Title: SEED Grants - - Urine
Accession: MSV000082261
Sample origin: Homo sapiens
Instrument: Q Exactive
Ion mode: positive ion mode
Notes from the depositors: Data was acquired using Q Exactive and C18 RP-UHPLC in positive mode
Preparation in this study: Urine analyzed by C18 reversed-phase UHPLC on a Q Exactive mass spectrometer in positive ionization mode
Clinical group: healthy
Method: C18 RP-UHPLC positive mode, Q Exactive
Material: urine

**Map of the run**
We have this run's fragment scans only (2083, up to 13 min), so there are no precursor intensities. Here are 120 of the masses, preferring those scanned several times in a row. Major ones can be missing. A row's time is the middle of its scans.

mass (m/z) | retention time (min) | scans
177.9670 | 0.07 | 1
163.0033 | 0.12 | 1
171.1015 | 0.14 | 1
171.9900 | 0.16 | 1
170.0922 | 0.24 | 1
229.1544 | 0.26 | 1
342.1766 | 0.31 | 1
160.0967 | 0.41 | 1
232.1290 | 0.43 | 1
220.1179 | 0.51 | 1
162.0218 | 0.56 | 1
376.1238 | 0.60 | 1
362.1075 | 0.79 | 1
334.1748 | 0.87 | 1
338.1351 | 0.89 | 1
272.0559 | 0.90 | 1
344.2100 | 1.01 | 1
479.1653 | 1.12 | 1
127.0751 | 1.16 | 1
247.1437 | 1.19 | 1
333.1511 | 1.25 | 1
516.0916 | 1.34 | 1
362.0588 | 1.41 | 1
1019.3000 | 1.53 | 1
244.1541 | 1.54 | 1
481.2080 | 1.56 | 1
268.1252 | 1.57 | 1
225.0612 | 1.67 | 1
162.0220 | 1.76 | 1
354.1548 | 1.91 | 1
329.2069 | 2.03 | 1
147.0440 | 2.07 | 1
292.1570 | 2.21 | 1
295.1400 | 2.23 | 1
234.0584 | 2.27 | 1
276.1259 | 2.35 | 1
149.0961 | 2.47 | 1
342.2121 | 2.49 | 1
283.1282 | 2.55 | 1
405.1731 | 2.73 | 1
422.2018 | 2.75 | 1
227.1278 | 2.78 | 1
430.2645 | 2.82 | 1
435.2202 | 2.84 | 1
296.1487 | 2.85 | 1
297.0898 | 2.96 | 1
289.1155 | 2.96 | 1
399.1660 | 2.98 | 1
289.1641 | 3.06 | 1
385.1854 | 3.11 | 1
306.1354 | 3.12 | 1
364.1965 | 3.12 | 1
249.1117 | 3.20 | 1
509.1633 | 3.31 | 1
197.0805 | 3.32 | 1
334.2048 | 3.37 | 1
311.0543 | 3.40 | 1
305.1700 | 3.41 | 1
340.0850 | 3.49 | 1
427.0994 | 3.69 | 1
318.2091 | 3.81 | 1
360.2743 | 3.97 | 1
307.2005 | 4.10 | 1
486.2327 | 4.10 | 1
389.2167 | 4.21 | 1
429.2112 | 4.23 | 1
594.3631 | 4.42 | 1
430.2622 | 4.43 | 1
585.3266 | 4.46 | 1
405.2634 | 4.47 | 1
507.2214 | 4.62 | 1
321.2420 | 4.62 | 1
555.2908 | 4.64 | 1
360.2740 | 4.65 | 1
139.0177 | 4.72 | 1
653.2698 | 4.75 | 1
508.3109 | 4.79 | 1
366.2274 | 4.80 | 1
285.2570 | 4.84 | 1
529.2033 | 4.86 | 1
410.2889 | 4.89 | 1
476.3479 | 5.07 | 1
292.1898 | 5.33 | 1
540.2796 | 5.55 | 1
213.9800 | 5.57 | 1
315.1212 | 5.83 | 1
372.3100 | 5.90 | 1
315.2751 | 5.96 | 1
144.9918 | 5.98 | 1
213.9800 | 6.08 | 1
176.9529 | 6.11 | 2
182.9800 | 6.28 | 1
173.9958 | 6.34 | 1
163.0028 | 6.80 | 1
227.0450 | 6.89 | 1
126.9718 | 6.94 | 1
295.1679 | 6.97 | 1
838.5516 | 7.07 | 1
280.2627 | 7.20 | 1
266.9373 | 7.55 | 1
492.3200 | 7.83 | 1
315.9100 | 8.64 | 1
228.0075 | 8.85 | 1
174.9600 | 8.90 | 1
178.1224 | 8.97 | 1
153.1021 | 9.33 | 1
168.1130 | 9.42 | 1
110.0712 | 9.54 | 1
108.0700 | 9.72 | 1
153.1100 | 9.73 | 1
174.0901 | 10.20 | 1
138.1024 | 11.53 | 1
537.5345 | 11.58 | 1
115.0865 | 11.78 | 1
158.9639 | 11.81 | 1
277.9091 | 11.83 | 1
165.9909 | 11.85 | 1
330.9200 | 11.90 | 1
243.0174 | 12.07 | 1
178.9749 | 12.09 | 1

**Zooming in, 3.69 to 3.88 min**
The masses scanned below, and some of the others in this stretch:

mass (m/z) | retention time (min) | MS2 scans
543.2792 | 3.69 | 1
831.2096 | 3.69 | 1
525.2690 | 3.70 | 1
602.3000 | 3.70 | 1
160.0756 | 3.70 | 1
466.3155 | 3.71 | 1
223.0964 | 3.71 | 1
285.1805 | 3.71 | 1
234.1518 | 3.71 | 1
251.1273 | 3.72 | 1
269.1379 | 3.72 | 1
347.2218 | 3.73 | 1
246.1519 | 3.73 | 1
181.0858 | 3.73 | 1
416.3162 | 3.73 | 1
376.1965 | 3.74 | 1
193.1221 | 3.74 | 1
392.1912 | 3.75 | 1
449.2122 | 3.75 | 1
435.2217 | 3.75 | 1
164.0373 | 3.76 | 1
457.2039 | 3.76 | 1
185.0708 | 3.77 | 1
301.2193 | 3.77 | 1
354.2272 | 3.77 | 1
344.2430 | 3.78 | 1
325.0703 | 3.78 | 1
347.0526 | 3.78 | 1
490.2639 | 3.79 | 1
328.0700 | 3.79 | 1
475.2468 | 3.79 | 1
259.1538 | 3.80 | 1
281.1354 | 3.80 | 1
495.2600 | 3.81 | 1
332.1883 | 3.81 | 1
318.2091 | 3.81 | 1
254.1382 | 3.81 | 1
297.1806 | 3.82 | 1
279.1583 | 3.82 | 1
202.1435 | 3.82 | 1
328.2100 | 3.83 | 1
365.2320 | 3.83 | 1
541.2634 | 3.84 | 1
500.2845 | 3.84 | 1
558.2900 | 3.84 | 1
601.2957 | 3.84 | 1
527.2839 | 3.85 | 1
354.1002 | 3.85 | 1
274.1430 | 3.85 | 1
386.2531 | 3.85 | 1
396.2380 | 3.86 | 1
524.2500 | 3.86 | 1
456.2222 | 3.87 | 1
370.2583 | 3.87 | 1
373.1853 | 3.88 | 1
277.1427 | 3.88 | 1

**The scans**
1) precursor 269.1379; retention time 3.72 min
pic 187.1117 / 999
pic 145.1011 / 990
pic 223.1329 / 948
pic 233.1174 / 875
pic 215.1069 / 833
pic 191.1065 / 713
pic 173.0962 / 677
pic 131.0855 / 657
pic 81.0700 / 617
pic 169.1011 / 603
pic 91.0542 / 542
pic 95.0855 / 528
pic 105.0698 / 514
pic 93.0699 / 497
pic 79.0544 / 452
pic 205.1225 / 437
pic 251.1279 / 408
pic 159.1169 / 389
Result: Composition C14H21O5+; not identified further.
Peak formulas, by exact mass:
- 79.0544 = C6H7+ loss of C8H14O5
- 81.0700 = C6H9+ loss of C8H12O5
- 91.0542 = C7H7+ loss of C7H14O5
- 93.0699 = C7H9+ loss of C7H12O5
- 95.0855 = C7H11+ loss of C7H10O5
- 105.0698 = C8H9+ loss of C6H12O5
- 131.0855 = C10H11+ loss of C4H10O5
- 145.1011 = C11H13+ loss of C3H8O5
- 159.1169 = C12H15+ loss of C2H6O5
- 169.1011 = C13H13+
- 173.0962 = C12H13O+
- 187.1117 = C13H15O+
- 191.1065 = C12H15O2+ loss of C2H6O3
- 205.1225 = C13H17O2+ loss of CH2O2 + H2O
- 215.1069 = C14H15O2+ loss of 3 H2O
- 223.1329 = C13H19O3+ loss of CH2O2
- 233.1174 = C14H17O3+ loss of 2 H2O
- 251.1279 = C14H19O4+ loss of H2O

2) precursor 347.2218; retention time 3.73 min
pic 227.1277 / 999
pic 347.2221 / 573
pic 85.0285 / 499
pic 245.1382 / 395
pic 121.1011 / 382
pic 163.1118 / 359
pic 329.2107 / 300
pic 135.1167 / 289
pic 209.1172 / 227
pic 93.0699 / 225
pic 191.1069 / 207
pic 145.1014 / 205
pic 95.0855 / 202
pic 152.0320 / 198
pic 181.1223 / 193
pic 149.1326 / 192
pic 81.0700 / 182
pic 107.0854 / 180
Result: Composition C21H31O4+; not identified further.
Peak formulas, by exact mass:
- 81.0700 = C6H9+
- 85.0285 = C4H5O2+
- 93.0699 = C7H9+
- 95.0855 = C7H11+
- 107.0854 = C8H11+
- 121.1011 = C9H13+
- 135.1167 = C10H15+
- 145.1014 = C11H13+
- 149.1326 = C11H17+ loss of C10H14O4
- 163.1118 = C11H15O+ loss of C10H16O3
- 181.1223 = C11H17O2+ loss of C10H14O2
- 191.1069 = C12H15O2+ loss of C9H16O2
- 209.1172 = C12H17O3+ loss of C9H14O
- 227.1277 = C12H19O4+ loss of C9H12
- 329.2107 = C21H29O3+ loss of H2O
- 347.2221 = C21H31O4+ precursor
Possible structures for C21H32O5 [M+H-H2O]+ (probability):
- Tetrahydrocortisone, CC12CCC(O)CC1CCC1C2C(=O)CC2(C)C1CCC2(O)C(=O)CO (0.10)
- not listed (0.90)

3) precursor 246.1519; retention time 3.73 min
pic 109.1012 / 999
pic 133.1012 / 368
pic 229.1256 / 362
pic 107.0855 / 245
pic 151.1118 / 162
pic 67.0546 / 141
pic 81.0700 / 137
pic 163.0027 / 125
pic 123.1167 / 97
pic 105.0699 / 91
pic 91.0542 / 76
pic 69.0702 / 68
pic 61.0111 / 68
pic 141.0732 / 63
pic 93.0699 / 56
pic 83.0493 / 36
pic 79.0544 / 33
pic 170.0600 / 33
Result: Composition C12H24NO2S+; not identified further.
Peak formulas, by exact mass:
- 61.0111 = C2H5S+ loss of C10H19NO2
- 67.0546 = C5H7+ loss of C7H17NO2S
- 69.0702 = C5H9+ loss of C7H15NO2S
- 81.0700 = C6H9+ loss of C6H15NO2S
- 91.0542 = C7H7+
- 93.0699 = C7H9+
- 105.0699 = C8H9+
- 107.0855 = C8H11+
- 109.1012 = C8H13+ loss of C4H11NO2S
- 123.1167 = C9H15+ loss of C3H9NO2S
- 133.1012 = C10H13+
- 141.0732 = C8H13S+ loss of C4H11NO2
- 151.1118 = C10H15O+
- 229.1256 = C12H21O2S+ loss of NH3

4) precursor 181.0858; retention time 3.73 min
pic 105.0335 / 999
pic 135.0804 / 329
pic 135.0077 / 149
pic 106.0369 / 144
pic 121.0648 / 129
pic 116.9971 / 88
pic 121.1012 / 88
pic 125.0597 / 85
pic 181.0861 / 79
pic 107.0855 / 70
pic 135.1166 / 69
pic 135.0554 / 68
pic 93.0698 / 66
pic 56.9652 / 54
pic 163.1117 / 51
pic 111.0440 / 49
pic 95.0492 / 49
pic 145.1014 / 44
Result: C10H13O3+; most likely C10H12O3 as [M+H]+. No structure assigned.
Peak formulas, by exact mass:
- 93.0698 = C7H9+ loss of C3H4O3
- 95.0492 = C6H7O+ loss of C4H6O2
- 105.0335 = C7H5O+ loss of C3H8O2
- 107.0855 = C8H11+ loss of C2H2O3
- 111.0440 = C6H7O2+ loss of C4H6O
- 121.0648 = C8H9O+ loss of C2H4O2
- 125.0597 = C7H9O2+ loss of C3H4O
- 135.0804 = C9H11O+ loss of CH2O2
- 181.0861 = C10H13O3+ precursor

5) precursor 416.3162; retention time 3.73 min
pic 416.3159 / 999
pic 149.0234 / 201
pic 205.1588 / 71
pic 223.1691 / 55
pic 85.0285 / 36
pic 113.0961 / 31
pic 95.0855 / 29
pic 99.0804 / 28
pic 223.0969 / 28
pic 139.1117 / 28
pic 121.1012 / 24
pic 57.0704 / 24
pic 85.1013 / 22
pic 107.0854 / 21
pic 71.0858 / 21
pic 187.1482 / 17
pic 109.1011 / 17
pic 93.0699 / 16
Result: Tentative formulas, best first: C26H42NO3+ 0.71. Assuming C26H42NO3+: fragment formulas: 223.1691 C14H23O2+, 205.1588 C14H21O+, 187.1482 C14H19+, 149.0234 C8H5O3+, 139.1117 C9H15O+, 121.1012 C9H13+, 113.0961 C7H13O+, 109.1011 C8H13+, 107.0854 C8H11+, 99.0804 C6H11O+, 95.0855 C7H11+, 93.0699 C7H9+, 85.1013 C6H13+, 85.0285 C4H5O2+, 71.0858 C5H11+, 57.0704 C4H9+.

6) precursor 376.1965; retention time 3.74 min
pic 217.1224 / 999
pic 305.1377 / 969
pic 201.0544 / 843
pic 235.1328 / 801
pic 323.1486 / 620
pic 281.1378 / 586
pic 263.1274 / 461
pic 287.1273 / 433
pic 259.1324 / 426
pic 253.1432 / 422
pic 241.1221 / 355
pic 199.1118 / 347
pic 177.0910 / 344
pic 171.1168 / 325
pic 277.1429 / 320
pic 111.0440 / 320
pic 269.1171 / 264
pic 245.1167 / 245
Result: Fragments with one fitting formula: 171.1168 C13H15+, 111.0440 C6H7O2+.

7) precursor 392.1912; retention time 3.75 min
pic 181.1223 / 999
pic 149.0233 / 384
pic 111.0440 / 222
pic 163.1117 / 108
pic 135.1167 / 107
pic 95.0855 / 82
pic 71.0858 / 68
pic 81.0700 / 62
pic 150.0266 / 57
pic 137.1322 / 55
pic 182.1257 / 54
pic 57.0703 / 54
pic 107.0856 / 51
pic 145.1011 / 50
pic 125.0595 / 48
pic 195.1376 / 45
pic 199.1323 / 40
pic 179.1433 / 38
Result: C17H30NO9+; most likely C17H26O9 as [M+NH4]+. No structure assigned.
Peak formulas, by exact mass:
- 57.0703 = C4H9+
- 71.0858 = C5H11+
- 81.0700 = C6H9+
- 95.0855 = C7H11+
- 107.0856 = C8H11+
- 111.0440 = C6H7O2+
- 125.0595 = C7H9O2+
- 135.1167 = C10H15+
- 137.1322 = C10H17+
- 145.1011 = C11H13+
- 149.0233 = C8H5O3+
- 163.1117 = C11H15O+
- 181.1223 = C11H17O2+
- 195.1376 = C12H19O2+ loss of C5H11NO7

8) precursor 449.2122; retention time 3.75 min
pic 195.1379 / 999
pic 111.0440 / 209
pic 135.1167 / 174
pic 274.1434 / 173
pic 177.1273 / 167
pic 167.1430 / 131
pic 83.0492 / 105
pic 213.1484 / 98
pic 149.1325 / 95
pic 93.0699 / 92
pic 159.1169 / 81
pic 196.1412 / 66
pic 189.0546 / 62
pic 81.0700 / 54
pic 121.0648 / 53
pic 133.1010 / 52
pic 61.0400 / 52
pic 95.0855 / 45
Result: Tentative formulas, best first: C19H33N2O10+ 0.78. Assuming C19H33N2O10+: fragments: 274.1434 C16H20NO3+, 213.1484 C12H21O3+, 195.1379 C12H19O2+, 189.0546 C11H9O3+, 177.1273 C12H17O+, 167.1430 C11H19O+, 159.1169 C12H15+, 149.1325 C11H17+, 135.1167 C10H15+, 133.1010 C10H13+, 121.0648 C8H9O+, 111.0440 C6H7O2+, 95.0855 C7H11+, 93.0699 C7H9+, 83.0492 C5H7O+, 81.0700 C6H9+.

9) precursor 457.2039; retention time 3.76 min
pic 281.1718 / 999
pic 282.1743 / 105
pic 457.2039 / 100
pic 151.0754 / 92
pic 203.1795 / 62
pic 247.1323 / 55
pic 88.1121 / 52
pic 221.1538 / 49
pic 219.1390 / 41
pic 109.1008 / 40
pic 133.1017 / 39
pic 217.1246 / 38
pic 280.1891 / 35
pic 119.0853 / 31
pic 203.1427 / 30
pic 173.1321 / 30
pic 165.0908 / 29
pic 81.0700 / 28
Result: Ion formula probably C20H34NaO10+.
Peak formulas, by exact mass:
- 109.1008 = C8H13+
- 151.0754 = C9H11O2+
- 203.1795 = C15H23+
- 221.1538 = C14H21O2+
- 247.1323 = C15H19O3+
- 281.1718 = C14H26NaO4+ loss of C6H8O6
- 457.2039 = C20H34NaO10+ precursor

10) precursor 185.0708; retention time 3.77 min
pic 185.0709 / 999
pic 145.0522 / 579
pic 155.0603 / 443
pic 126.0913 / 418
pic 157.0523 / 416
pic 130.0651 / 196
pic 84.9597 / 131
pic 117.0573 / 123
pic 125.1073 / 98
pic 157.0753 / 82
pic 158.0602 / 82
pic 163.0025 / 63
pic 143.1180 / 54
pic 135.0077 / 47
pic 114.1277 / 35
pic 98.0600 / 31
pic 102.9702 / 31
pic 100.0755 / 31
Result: C11H9N2O+; most likely C11H8N2O as [M+H]+. No structure assigned.
Peak formulas, by exact mass:
- 117.0573 = C8H7N+•
- 130.0651 = C9H8N+ loss of C2HNO
- 145.0522 = C9H7NO+•
- 155.0603 = C10H7N2+ loss of CH2O
- 157.0523 = C10H7NO+•
- 157.0753 = C10H9N2+ loss of CO
- 158.0602 = C10H8NO+ loss of HCN

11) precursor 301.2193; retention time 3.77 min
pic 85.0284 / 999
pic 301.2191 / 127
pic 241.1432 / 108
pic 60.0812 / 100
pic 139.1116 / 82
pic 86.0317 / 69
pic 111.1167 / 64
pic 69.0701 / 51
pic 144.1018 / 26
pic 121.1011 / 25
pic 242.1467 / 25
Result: Fragments with one fitting formula: 139.1116 C9H15O+, 111.1167 C8H15+, 85.0284 C4H5O2+, 69.0701 C5H9+, 60.0812 C3H10N+. Commonly read as 85.0284 (the acylcarnitine marker), though other structures fit. Tentative formulas, best first: C17H33O2S+ 0.38.

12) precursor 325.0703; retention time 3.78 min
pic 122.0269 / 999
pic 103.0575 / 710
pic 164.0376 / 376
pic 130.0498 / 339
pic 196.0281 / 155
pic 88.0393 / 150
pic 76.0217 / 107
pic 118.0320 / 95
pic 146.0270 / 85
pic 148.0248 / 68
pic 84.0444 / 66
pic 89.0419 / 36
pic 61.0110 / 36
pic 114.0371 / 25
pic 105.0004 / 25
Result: Tentatively CSCCCCNC(=S)SCC(NC(C)=O)C(=O)O (C11H20N2O3S3, [M+H]+). Likely class: Carboxylic acids and derivatives.
Peak formulas, by exact mass:
- 76.0217 = C2H6NS+
- 84.0444 = C4H6NO+
- 88.0393 = C3H6NO2+
- 103.0575 = C5H11S+
- 118.0320 = C4H8NOS+
- 122.0269 = C3H8NO2S+
- 130.0498 = C5H8NO3+ loss of C6H13NS3
- 146.0270 = C5H8NO2S+ loss of C6H13NOS2
- 148.0248 = C5H10NS2+ loss of C6H11NO3S
- 164.0376 = C5H10NO3S+ loss of C6H11NS2
- 196.0281 = C6H14NS3+ loss of C5H7NO3
Possible structures for C11H20N2O3S3 [M+H]+ (probability):
- CSCCCCNC(=S)SCC(NC(C)=O)C(=O)O (0.64)
- not listed (0.36)

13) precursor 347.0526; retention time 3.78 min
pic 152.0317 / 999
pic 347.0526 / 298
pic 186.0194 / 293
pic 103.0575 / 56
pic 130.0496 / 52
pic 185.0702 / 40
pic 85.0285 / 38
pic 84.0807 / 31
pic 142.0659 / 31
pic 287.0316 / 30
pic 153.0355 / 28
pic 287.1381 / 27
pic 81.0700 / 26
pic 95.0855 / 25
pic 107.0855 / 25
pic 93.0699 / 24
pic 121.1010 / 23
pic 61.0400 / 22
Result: Appears at about the same time as scan 12, and together they fit one molecule, C11H20N2O3S3, as [M+H]+ there and [M+Na]+ here. Tentatively CSCCCCNC(=S)SCC(NC(C)=O)C(=O)O (C11H20N2O3S3, [M+Na]+).
Peak formulas, by exact mass:
- 103.0575 = C5H11S+
- 130.0496 = C5H8NO3+
- 152.0317 = C5H7NNaO3+ loss of C6H13NS3
- 185.0702 = C11H9N2O+
- 347.0526 = C11H20N2NaO3S3+ precursor
Possible structures for C11H20N2O3S3 [M+Na]+ (probability):
- CSCCCCNC(=S)SCC(NC(C)=O)C(=O)O (0.52)
- not listed (0.48)

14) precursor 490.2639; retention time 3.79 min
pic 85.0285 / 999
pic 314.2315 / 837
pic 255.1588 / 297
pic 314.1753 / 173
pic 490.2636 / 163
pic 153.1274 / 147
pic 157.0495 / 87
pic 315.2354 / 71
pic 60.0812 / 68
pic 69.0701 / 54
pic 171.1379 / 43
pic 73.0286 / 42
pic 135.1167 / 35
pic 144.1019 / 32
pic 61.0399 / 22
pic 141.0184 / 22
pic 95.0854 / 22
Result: Composition C23H40NO10+; not identified further. Likely class: Fatty Acyls.
Peak formulas, by exact mass:
- 60.0812 = C3H10N+
- 69.0701 = C5H9+
- 73.0286 = C3H5O2+
- 85.0285 = C4H5O2+
- 153.1274 = C10H17O+
- 157.0495 = C7H9O4+
- 171.1379 = C10H19O2+
- 255.1588 = C14H23O4+
- 314.2315 = C17H32NO4+ loss of C6H8O6
- 490.2636 = C23H40NO10+ precursor

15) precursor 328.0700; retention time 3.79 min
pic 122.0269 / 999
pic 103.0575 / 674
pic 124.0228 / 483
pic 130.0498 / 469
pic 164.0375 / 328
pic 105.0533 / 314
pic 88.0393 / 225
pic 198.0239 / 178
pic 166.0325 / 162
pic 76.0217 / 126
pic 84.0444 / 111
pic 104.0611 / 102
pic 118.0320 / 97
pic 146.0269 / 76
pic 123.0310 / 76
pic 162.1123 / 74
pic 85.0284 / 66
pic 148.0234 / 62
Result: Fragments with one fitting formula: 162.1123 C7H16NO3+, 130.0498 C5H8NO3+, 88.0393 C3H6NO2+, 85.0284 C4H5O2+, 84.0444 C4H6NO+.

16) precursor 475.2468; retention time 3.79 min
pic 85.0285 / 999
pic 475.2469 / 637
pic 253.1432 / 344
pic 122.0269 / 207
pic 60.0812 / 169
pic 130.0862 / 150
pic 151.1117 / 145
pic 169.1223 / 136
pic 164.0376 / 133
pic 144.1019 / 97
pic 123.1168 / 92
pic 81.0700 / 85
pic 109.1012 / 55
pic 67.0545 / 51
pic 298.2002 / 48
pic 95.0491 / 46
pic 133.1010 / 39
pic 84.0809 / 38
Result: C22H39N2O7S+; most likely C22H38N2O7S as [M+H]+. No structure assigned.
Peak formulas, by exact mass:
- 60.0812 = C3H10N+
- 67.0545 = C5H7+
- 81.0700 = C6H9+
- 85.0285 = C4H5O2+
- 95.0491 = C6H7O+
- 109.1012 = C8H13+
- 122.0269 = C3H8NO2S+
- 123.1168 = C9H15+
- 130.0862 = C6H12NO2+
- 144.1019 = C7H14NO2+
- 151.1117 = C10H15O+
- 164.0376 = C5H10NO3S+
- 169.1223 = C10H17O2+
- 253.1432 = C14H21O4+
- 298.2002 = C16H28NO4+ loss of C6H11NO3S
- 475.2469 = C22H39N2O7S+ precursor
Possible structures for C22H38N2O7S [M+H]+ (probability):
- CCCCCC=CC(CC(=O)OC(CC(=O)[O-])C[N+](C)(C)C)SCC(NC(C)=O)C(=O)O (in silico) (0.15)
- not listed (0.85)

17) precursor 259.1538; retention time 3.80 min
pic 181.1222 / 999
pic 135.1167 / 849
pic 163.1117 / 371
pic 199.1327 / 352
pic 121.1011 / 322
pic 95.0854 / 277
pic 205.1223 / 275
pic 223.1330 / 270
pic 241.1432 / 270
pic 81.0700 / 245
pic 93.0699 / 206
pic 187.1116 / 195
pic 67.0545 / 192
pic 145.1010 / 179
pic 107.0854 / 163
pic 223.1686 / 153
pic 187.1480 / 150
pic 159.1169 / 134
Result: C13H23O5+; most likely C13H22O5 as [M+H]+. No structure assigned.
Peak formulas, by exact mass:
- 67.0545 = C5H7+ loss of C8H16O5
- 81.0700 = C6H9+ loss of C7H14O5
- 93.0699 = C7H9+ loss of C6H14O5
- 95.0854 = C7H11+ loss of C6H12O5
- 107.0854 = C8H11+ loss of C5H12O5
- 121.1011 = C9H13+ loss of C4H10O5
- 135.1167 = C10H15+ loss of C3H8O5
- 145.1010 = C11H13+
- 159.1169 = C12H15+
- 163.1117 = C11H15O+
- 181.1222 = C11H17O2+ loss of C2H6O3
- 187.1116 = C13H15O+
- 199.1327 = C11H19O3+ loss of C2H4O2
- 205.1223 = C13H17O2+ loss of 3 H2O
- 223.1330 = C13H19O3+ loss of 2 H2O
- 241.1432 = C13H21O4+ loss of H2O
Possible structures for C13H22O5 [M+H]+ (probability):
- 7-[(2R,5R)-5-(carboxymethyl)oxolan-2-yl]heptanoic acid, O=C(O)CCCCCCC1CCC(CC(=O)O)O1 (0.38)
- not listed (0.62)

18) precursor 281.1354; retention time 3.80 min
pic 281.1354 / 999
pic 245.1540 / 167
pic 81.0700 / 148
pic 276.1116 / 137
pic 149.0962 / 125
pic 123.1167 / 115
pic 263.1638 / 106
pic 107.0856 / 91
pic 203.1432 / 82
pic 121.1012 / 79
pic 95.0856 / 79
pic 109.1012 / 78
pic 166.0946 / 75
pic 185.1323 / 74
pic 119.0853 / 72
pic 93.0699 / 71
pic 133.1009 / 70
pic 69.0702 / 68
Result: Comes out with scan 17, and the two masses fit one molecule, C13H22O5, as [M+H]+ there and [M+Na]+ here. The ion is then C13H22NaO5+.
Peak formulas, by exact mass:
- 69.0702 = C5H9+
- 81.0700 = C6H9+
- 93.0699 = C7H9+ loss of C6H13NaO5
- 95.0856 = C7H11+ loss of C6H11NaO5
- 107.0856 = C8H11+ loss of C5H11NaO5
- 109.1012 = C8H13+ loss of C5H9NaO5
- 119.0853 = C9H11+
- 121.1012 = C9H13+ loss of C4H9NaO5
- 123.1167 = C9H15+ loss of C4H7NaO5
- 133.1009 = C10H13+
- 149.0962 = C10H13O+
- 281.1354 = C13H22NaO5+ precursor

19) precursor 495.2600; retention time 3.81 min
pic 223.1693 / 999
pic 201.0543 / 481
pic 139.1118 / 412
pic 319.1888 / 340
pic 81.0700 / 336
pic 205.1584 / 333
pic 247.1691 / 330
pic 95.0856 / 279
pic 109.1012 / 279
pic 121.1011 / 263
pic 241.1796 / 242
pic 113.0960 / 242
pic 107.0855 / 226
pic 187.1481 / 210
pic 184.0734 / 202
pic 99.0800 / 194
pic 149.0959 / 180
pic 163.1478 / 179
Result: Fragments with one fitting formula: 163.1478 C12H19+, 149.0959 C10H13O+, 139.1118 C9H15O+, 121.1011 C9H13+, 113.0960 C7H13O+, 109.1012 C8H13+, 107.0855 C8H11+, 95.0856 C7H11+, 81.0700 C6H9+. Tentative formulas, best first: C27H35N4O5+ 0.22; C26H39O9+ 0.15.

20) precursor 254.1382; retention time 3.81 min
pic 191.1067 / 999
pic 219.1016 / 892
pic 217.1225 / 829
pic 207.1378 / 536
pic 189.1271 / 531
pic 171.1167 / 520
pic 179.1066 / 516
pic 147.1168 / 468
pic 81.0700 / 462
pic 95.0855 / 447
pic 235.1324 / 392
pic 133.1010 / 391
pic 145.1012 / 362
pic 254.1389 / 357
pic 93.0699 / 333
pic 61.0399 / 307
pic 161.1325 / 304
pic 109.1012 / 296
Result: Ion formula probably C13H20NO4+. This ion alone may not settle the call.
Peak formulas, by exact mass:
- 81.0700 = C6H9+ loss of C7H11NO4
- 93.0699 = C7H9+ loss of C6H11NO4
- 95.0855 = C7H11+ loss of C6H9NO4
- 109.1012 = C8H13+ loss of C5H7NO4
- 133.1010 = C10H13+ loss of C3H7NO4
- 145.1012 = C11H13+ loss of C2H7NO4
- 147.1168 = C11H15+ loss of C2H5NO4
- 161.1325 = C12H17+ loss of CH3NO4
- 179.1066 = C11H15O2+ loss of C2H5NO2
- 191.1067 = C12H15O2+ loss of CH5NO2
- 219.1016 = C13H15O3+ loss of H2O + NH3
- 254.1389 = C13H20NO4+ precursor

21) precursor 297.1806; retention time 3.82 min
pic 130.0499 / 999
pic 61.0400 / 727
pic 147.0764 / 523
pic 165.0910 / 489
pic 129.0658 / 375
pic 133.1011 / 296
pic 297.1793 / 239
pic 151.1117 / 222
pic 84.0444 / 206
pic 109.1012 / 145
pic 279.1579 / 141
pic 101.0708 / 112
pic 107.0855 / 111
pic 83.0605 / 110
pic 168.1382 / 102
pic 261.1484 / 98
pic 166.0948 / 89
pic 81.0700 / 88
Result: Ion formula probably C15H25N2O4+.
Peak formulas, by exact mass:
- 81.0700 = C6H9+
- 83.0605 = C4H7N2+
- 84.0444 = C4H6NO+
- 101.0708 = C4H9N2O+ loss of C11H16O3
- 107.0855 = C8H11+ loss of C7H14N2O4
- 109.1012 = C8H13+ loss of C7H12N2O4
- 129.0658 = C5H9N2O2+ loss of C10H16O2
- 130.0499 = C5H8NO3+ loss of C10H17NO
- 133.1011 = C10H13+ loss of C5H12N2O4
- 147.0764 = C5H11N2O3+ loss of C10H14O
- 151.1117 = C10H15O+ loss of C5H10N2O3
- 165.0910 = C10H13O2+ loss of C5H12N2O2
- 168.1382 = C10H18NO+ loss of C5H7NO3
- 297.1793 = C15H25N2O4+ precursor

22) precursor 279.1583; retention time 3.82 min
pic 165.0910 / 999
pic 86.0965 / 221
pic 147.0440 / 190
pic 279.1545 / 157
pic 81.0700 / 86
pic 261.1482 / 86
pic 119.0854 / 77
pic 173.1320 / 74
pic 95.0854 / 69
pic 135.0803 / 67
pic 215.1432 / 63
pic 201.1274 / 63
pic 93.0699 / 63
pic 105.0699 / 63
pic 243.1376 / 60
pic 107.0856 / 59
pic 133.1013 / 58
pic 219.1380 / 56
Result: Formula only (level 4): C16H22O4, [M+H]+.
Peak formulas, by exact mass:
- 81.0700 = C6H9+ loss of C10H14O4
- 93.0699 = C7H9+ loss of C9H14O4
- 95.0854 = C7H11+ loss of C9H12O4
- 105.0699 = C8H9+ loss of C8H14O4
- 107.0856 = C8H11+ loss of C8H12O4
- 119.0854 = C9H11+ loss of C7H12O4
- 133.1013 = C10H13+ loss of C6H10O4
- 135.0803 = C9H11O+ loss of C7H12O3
- 147.0440 = C9H7O2+ loss of C7H16O2
- 165.0910 = C10H13O2+ loss of C6H10O2
- 173.1320 = C13H17+ loss of C3H6O4
- 201.1274 = C14H17O+ loss of C2H6O3
- 215.1432 = C15H19O+ loss of CH2O2 + H2O
- 219.1380 = C14H19O2+ loss of C2H4O2
- 243.1376 = C16H19O2+ loss of 2 H2O
- 261.1482 = C16H21O3+ loss of H2O

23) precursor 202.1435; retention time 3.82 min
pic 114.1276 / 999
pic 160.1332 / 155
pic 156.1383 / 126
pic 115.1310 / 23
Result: Likely N-Acetylaminooctanoic acid, CCCCCCC(NC(C)=O)C(=O)O (C10H19NO3, [M+H]+). Likely class: Carboxylic acids and derivatives.
Peak formulas, by exact mass:
- 114.1276 = C7H16N+ loss of C3H4O3
- 156.1383 = C9H18NO+ loss of CH2O2
- 160.1332 = C8H18NO2+ loss of C2H2O
Possible structures for C10H19NO3 [M+H]+ (probability):
- N-Acetylaminooctanoic acid, CCCCCCC(NC(C)=O)C(=O)O (0.73)
- not listed (0.27)

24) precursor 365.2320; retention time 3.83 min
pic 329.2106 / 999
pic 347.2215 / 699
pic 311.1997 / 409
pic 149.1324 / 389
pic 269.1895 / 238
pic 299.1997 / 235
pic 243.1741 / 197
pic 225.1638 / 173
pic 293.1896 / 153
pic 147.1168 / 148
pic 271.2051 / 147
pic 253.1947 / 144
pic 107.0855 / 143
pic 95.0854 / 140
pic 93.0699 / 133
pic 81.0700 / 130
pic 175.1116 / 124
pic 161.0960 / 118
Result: Composition C21H33O5+; not identified further. Likely class: Steroids and steroid derivatives.
Peak formulas, by exact mass:
- 81.0700 = C6H9+
- 93.0699 = C7H9+
- 95.0854 = C7H11+
- 107.0855 = C8H11+
- 147.1168 = C11H15+
- 149.1324 = C11H17+
- 161.0960 = C11H13O+
- 175.1116 = C12H15O+ loss of C9H18O4
- 243.1741 = C17H23O+ loss of C4H10O4
- 253.1947 = C19H25+
- 269.1895 = C19H25O+
- 271.2051 = C19H27O+ loss of C2H6O4
- 293.1896 = C21H25O+
- 299.1997 = C20H27O2+
- 311.1997 = C21H27O2+ loss of 3 H2O
- 329.2106 = C21H29O3+ loss of 2 H2O
- 347.2215 = C21H31O4+ loss of H2O

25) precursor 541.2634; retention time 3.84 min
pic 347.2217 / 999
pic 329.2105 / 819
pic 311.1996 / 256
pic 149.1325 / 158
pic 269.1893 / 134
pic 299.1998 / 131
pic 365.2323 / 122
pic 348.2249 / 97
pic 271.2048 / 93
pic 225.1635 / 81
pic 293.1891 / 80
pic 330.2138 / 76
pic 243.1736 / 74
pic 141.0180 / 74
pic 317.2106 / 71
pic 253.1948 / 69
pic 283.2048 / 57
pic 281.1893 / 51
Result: Tentatively CC12CCC(OC3OC(C(=O)O)C(O)C(O)C3O)CC1CCC1C2C(=O)CC2(C)C1CCC2(O)C(=O)CO or a related isomer (C27H40O11, [M+H]+). Likely class: Steroids and steroid derivatives.
Peak formulas, by exact mass:
- 141.0180 = C6H5O4+
- 149.1325 = C11H17+
- 225.1635 = C17H21+
- 243.1736 = C17H23O+
- 253.1948 = C19H25+
- 269.1893 = C19H25O+
- 271.2048 = C19H27O+
- 281.1893 = C20H25O+
- 283.2048 = C20H27O+
- 293.1891 = C21H25O+
- 299.1998 = C20H27O2+
- 311.1996 = C21H27O2+
- 317.2106 = C20H29O3+
- 329.2105 = C21H29O3+
- 347.2217 = C21H31O4+ loss of C6H10O7
- 365.2323 = C21H33O5+ loss of C6H8O6
Possible structures for C27H40O11 [M+H]+ (probability):
- CC12CCC(OC3OC(C(=O)O)C(O)C(O)C3O)CC1CCC1C2C(=O)CC2(C)C1CCC2(O)C(=O)CO (0.33)
- CC12CCC(O)CC1CCC1C2C(=O)CC2(C)C1CCC2(O)C(=O)COC1OC(C(=O)O)C(O)C(O)C1O (0.23)
- not listed (0.44)

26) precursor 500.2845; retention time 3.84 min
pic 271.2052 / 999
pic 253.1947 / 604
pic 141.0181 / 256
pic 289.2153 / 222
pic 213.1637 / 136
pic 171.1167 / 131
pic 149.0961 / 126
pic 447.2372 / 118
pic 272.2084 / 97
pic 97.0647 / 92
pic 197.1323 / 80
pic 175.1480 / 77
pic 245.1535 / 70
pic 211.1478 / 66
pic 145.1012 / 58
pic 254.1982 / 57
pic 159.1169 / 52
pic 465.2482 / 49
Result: Tentatively 11-beta-hydroxyandrosterone-3-glucuronide, CC12CC(O)C3C(CCC4CC(OC5OC(C(=O)O)C(O)C(O)C5O)CCC43C)C1CCC2=O or a related isomer (C25H38O9, [M+NH4]+). Likely class: Steroids and steroid derivatives.
Peak formulas, by exact mass:
- 97.0647 = C6H9O+
- 141.0181 = C6H5O4+
- 145.1012 = C11H13+
- 149.0961 = C10H13O+
- 159.1169 = C12H15+
- 171.1167 = C13H15+
- 175.1480 = C13H19+
- 197.1323 = C15H17+
- 211.1478 = C16H19+
- 213.1637 = C16H21+
- 245.1535 = C16H21O2+
- 253.1947 = C19H25+
- 271.2052 = C19H27O+
- 289.2153 = C19H29O2+
- 447.2372 = C25H35O7+ loss of 2 H2O + NH3
- 465.2482 = C25H37O8+ loss of H2O + NH3
Possible structures for C25H38O9 [M+NH4]+ (probability):
- 11-beta-hydroxyandrosterone-3-glucuronide, CC12CC(O)C3C(CCC4CC(OC5OC(C(=O)O)C(O)C(O)C5O)CCC43C)C1CCC2=O (0.41)
- CC12CCC3C(CCC4CC(OC5OC(C(=O)O)C(O)C(O)C5O)CC(O)C43C)C1CCC2=O (0.07)
- not listed (0.52)

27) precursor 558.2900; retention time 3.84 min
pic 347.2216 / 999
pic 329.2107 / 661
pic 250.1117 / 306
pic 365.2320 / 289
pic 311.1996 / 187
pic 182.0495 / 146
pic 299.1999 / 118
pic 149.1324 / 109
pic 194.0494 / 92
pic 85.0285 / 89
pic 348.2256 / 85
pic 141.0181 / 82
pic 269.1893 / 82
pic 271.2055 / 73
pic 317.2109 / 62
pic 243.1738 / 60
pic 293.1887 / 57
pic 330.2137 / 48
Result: Appears at about the same time as scan 25, and together they fit one molecule, C27H40O11, as [M+H]+ there and [M+NH4]+ here. So this ion is probably C27H44NO11+.
Peak formulas, by exact mass:
- 85.0285 = C4H5O2+
- 141.0181 = C6H5O4+
- 149.1324 = C11H17+
- 243.1738 = C17H23O+
- 269.1893 = C19H25O+
- 271.2055 = C19H27O+
- 293.1887 = C21H25O+
- 299.1999 = C20H27O2+
- 317.2109 = C20H29O3+
- 329.2107 = C21H29O3+
- 347.2216 = C21H31O4+
- 365.2320 = C21H33O5+ loss of C6H11NO6
Possible structures for C27H40O11 [M+NH4]+ (probability):
- CC12CCC(OC3OC(C(=O)O)C(O)C(O)C3O)CC1CCC1C2C(=O)CC2(C)C1CCC2(O)C(=O)CO (0.30)
- CC12CCC(O)CC1CCC1C2C(=O)CC2(C)C1CCC2(O)C(=O)COC1OC(C(=O)O)C(O)C(O)C1O (0.19)
- not listed (0.51)

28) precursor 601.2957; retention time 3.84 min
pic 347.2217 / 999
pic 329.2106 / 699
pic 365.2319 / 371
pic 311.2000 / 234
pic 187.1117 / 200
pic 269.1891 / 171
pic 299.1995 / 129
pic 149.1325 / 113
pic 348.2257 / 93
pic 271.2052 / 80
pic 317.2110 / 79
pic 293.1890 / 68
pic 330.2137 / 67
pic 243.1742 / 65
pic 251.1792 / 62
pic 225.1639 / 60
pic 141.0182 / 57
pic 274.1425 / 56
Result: Fragments with one fitting formula: 149.1325 C11H17+, 141.0182 C6H5O4+. Tentative formulas, best first: C28H45N2O12+ 0.47.

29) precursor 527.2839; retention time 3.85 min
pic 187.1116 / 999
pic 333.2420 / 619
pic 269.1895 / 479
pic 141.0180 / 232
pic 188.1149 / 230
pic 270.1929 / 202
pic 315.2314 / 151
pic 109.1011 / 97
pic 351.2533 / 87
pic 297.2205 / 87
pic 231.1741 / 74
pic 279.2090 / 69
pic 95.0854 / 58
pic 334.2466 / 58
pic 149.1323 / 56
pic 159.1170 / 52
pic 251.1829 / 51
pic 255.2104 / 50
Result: C27H43O10+; most likely C27H42O10 as [M+H]+. No structure assigned. Likely class: Steroids and steroid derivatives.
Peak formulas, by exact mass:
- 95.0854 = C7H11+
- 109.1011 = C8H13+
- 141.0180 = C6H5O4+
- 149.1323 = C11H17+
- 159.1170 = C12H15+
- 187.1116 = C13H15O+
- 231.1741 = C16H23O+
- 255.2104 = C19H27+
- 269.1895 = C19H25O+
- 297.2205 = C21H29O+
- 315.2314 = C21H31O2+
- 333.2420 = C21H33O3+ loss of C6H10O7
- 351.2533 = C21H35O4+ loss of C6H8O6

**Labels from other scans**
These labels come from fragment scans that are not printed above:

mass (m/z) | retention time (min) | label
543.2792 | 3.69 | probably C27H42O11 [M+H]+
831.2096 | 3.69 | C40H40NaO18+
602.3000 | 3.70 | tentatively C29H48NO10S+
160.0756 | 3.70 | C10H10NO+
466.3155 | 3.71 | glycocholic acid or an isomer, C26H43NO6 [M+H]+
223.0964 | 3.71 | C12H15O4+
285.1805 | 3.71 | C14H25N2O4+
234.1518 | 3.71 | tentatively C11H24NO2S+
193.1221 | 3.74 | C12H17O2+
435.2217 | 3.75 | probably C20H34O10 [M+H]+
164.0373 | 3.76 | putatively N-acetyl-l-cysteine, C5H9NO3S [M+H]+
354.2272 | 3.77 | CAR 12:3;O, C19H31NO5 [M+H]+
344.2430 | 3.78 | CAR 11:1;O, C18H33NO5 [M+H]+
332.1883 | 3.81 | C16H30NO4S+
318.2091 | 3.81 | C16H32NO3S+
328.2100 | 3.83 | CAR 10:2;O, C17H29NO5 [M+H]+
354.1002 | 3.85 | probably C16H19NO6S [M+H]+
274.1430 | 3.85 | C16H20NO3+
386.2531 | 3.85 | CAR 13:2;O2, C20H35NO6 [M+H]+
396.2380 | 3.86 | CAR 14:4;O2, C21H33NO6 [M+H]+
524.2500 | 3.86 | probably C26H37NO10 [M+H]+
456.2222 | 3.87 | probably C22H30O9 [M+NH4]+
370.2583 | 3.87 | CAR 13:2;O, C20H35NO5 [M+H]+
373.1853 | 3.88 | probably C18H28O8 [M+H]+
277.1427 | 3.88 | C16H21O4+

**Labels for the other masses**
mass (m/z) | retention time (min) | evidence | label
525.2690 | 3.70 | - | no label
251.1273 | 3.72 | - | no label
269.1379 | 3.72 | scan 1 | C14H21O5+
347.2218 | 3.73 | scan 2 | C21H31O4+
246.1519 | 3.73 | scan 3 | C12H24NO2S+
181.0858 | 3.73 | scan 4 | probably C10H12O3 [M+H]+
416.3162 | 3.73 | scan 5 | no label
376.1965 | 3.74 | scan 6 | no label
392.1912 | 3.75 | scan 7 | probably C17H26O9 [M+NH4]+
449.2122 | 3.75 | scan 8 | no label
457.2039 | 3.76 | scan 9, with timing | probably [M+Na]+ of the molecule that gives 435.2217 (C20H34O10)
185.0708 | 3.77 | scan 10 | probably C11H8N2O [M+H]+
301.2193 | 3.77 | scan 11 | no label
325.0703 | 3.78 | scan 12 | tentatively CSCCCCNC(=S)SCC(NC(C)=O)C(=O)O, C11H20N2O3S3 [M+H]+
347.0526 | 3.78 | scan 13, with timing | probably [M+Na]+ of the molecule that gives 325.0703 (tentatively CSCCCCNC(=S)SCC(NC(C)=O)C(=O)O)
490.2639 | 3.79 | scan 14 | C23H40NO10+
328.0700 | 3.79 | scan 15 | no label
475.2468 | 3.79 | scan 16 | probably C22H38N2O7S [M+H]+
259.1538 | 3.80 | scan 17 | probably C13H22O5 [M+H]+
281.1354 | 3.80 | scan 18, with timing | probably [M+Na]+ of the molecule that gives 259.1538 (C13H22O5)
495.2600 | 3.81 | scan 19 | no label
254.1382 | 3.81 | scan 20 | tentatively C13H20NO4+
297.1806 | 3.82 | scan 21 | tentatively C15H25N2O4+
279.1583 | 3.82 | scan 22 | probably C16H22O4 [M+H]+
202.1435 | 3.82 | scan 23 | likely N-Acetylaminooctanoic acid, C10H19NO3 [M+H]+
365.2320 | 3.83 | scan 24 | C21H33O5+
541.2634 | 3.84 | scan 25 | tentatively CC12CCC(OC3OC(C(=O)O)C(O)C(O)C3O)CC1CCC1C2C(=O)CC2(C)C1CCC2(O)C(=O)CO or an isomer, C27H40O11 [M+H]+
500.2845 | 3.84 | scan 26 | tentatively 11-beta-hydroxyandrosterone-3-glucuronide or an isomer, C25H38O9 [M+NH4]+
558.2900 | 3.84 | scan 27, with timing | probably [M+NH4]+ of the molecule that gives 541.2634 (C27H40O11)
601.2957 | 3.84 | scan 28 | no label
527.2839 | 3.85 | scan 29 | probably C27H42O10 [M+H]+

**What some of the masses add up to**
- At 3.75 min, 2 masses probably come from one molecule, C20H34O10: 435.2217 [M+H]+ and 457.2039 [M+Na]+.
- At 3.78 min, 2 masses probably come from one molecule, tentatively CSCCCCNC(=S)SCC(NC(C)=O)C(=O)O (C11H20N2O3S3): 325.0703 [M+H]+ and 347.0526 [M+Na]+.
- At 3.80 min, 2 masses probably come from one molecule, C13H22O5: 259.1538 [M+H]+ and 281.1354 [M+Na]+.
- At 3.84 min, 2 masses probably come from one molecule, tentatively CC12CCC(OC3OC(C(=O)O)C(O)C(O)C3O)CC1CCC1C2C(=O)CC2(C)C1CCC2(O)C(=O)CO or an isomer (C27H40O11): 541.2634 [M+H]+ and 558.2900 [M+NH4]+.